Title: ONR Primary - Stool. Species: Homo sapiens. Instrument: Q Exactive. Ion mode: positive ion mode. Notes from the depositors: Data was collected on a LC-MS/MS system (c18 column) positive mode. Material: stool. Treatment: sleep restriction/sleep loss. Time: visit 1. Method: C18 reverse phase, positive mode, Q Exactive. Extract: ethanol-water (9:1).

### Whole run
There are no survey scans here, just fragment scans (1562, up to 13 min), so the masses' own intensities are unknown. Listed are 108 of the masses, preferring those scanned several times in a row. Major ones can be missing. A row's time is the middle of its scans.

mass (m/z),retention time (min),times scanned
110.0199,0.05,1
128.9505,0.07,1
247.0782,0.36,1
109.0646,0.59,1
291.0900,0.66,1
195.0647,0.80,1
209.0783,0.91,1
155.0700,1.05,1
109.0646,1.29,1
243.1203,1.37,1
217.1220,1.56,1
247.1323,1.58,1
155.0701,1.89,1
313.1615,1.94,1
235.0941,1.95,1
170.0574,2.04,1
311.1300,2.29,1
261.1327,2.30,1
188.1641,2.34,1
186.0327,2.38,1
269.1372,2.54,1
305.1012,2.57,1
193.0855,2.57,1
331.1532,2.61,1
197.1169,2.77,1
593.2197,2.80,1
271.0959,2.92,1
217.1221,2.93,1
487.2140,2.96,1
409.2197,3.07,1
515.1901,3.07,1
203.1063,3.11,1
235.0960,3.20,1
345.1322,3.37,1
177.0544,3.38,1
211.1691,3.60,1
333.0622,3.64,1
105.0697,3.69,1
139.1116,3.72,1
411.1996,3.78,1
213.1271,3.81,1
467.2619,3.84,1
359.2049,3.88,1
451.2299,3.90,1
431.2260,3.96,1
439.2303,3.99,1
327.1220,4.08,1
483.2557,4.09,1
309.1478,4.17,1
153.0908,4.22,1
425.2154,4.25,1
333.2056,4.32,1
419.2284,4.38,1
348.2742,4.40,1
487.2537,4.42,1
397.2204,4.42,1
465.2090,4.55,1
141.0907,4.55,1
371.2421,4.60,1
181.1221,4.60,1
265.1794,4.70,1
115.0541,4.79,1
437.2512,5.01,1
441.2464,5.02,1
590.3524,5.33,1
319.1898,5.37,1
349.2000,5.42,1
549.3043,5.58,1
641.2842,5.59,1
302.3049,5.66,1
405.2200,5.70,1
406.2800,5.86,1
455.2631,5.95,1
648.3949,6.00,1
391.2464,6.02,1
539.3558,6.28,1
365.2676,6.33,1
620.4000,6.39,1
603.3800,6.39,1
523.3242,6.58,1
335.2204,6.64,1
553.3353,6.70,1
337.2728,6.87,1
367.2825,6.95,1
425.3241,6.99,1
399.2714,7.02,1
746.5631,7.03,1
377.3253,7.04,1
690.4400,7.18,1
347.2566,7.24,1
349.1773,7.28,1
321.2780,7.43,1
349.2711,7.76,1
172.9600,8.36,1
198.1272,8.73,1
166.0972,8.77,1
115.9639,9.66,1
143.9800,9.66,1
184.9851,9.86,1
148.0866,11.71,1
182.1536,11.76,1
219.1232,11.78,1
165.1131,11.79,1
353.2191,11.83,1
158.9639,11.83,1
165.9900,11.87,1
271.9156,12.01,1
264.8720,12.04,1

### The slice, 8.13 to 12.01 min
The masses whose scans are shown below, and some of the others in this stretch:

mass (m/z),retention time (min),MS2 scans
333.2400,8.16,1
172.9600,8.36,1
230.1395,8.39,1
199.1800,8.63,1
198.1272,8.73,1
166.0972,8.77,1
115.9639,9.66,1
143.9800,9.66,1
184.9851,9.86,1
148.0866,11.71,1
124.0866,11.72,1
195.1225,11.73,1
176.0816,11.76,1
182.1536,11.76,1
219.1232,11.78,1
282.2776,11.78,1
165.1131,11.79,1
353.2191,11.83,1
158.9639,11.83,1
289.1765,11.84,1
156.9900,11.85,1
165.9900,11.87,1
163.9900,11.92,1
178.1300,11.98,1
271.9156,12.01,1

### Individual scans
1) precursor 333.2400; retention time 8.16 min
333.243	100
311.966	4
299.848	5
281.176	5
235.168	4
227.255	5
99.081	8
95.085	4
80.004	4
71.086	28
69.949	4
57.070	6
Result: Fragments with one fitting formula: 99.081 C6H11O+, 95.085 C7H11+, 71.086 C5H11+, 57.070 C4H9+.

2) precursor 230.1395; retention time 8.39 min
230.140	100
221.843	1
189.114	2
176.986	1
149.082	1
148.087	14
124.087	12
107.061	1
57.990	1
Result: Composition C12H16N5+; not identified further. (p = 1.00)

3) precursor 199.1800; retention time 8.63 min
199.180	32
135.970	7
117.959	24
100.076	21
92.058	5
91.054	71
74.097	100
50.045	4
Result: Ion C11H23N2O+, likely [M+H]+ of C11H22N2O; structure open. (p = 0.94). Class: Organic carbonic acids and derivatives.
Chance of each structure for C11H22N2O [M+H]+:
  3-cyclohexyl-1,1-diethylurea, CCN(CC)C(=O)NC1CCCCC1 (38%)
  none of these (62%)

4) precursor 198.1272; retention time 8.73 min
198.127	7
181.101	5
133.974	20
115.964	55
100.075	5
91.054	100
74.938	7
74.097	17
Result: Assigned ions: 181.101 C14H13+, 91.054 C7H7+. Composition C14H16N+; not identified further. (p = 0.97) Class: Benzene and substituted derivatives.

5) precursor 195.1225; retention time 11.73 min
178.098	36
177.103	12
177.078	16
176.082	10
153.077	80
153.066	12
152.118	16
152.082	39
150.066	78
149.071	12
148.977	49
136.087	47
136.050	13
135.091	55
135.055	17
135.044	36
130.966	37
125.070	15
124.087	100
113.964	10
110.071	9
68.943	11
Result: Neutral losses: HNCO to 152.118, C2H7N to 150.066, C3H9N to 136.050. Fragments with one fitting formula: 153.077 C6H9N4O+, 152.118 C8H14N3+, 152.082 C7H10N3O+, 136.087 C7H10N3+, 124.087 C6H10N3+.

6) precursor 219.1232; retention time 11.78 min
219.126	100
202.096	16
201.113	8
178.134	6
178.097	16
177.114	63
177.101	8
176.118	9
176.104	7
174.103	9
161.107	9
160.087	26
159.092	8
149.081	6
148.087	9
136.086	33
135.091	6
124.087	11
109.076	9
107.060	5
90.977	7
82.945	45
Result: Neutral losses: NH3 to 202.096, C2H2O to 177.114, HNCO to 176.118, CH3NO to 174.103. Fragments with one fitting formula: 160.087 C9H10N3+, 148.087 C8H10N3+, 136.086 C7H10N3+, 124.087 C6H10N3+, 109.076 C6H9N2+.

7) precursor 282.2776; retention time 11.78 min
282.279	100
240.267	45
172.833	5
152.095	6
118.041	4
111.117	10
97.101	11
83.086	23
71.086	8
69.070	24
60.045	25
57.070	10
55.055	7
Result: Composition C18H36NO+; not identified further. (p = 1.00).
Chance of each structure:
  N-[(E)-hexadec-2-enyl]acetamide, CCCCCCCCCCCCCC=CCNC(C)=O as [M+H]+ (44%)
  N-[(2S,3R)-3-hydroxyhexadecan-2-yl]acetamide, CCCCCCCCCCCCCC(O)C(C)NC(C)=O as [M+H-H2O]+ (8%)
  none of these (48%)

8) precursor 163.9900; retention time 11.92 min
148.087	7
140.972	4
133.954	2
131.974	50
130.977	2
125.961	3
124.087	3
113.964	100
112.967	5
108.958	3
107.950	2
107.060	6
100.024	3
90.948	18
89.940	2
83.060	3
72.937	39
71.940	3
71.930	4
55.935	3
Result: Reads as inorganic or metal-containing ion. (p = 0.80)

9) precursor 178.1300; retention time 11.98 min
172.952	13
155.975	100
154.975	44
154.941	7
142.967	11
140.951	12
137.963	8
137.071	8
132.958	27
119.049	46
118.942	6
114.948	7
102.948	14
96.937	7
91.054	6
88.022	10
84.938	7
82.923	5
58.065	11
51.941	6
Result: Fragments with one fitting formula: 58.065 C3H8N+.

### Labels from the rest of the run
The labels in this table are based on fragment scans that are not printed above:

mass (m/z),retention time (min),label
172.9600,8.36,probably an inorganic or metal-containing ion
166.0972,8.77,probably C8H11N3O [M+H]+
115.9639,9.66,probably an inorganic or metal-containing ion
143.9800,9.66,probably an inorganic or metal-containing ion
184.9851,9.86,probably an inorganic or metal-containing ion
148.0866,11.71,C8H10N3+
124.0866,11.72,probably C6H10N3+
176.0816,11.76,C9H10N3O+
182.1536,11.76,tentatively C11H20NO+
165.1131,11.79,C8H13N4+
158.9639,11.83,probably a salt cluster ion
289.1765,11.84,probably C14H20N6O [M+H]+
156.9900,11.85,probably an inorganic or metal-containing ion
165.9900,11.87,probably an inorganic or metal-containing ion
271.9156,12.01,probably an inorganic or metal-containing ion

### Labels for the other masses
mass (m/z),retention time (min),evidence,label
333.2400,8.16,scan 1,not assigned
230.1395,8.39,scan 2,C12H16N5+
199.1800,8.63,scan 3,probably C11H22N2O [M+H]+
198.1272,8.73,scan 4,C14H16N+
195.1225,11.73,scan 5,not assigned
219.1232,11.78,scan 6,not assigned
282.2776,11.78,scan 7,C18H36NO+
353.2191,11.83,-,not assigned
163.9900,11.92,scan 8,probably an inorganic or metal-containing ion
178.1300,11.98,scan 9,not assigned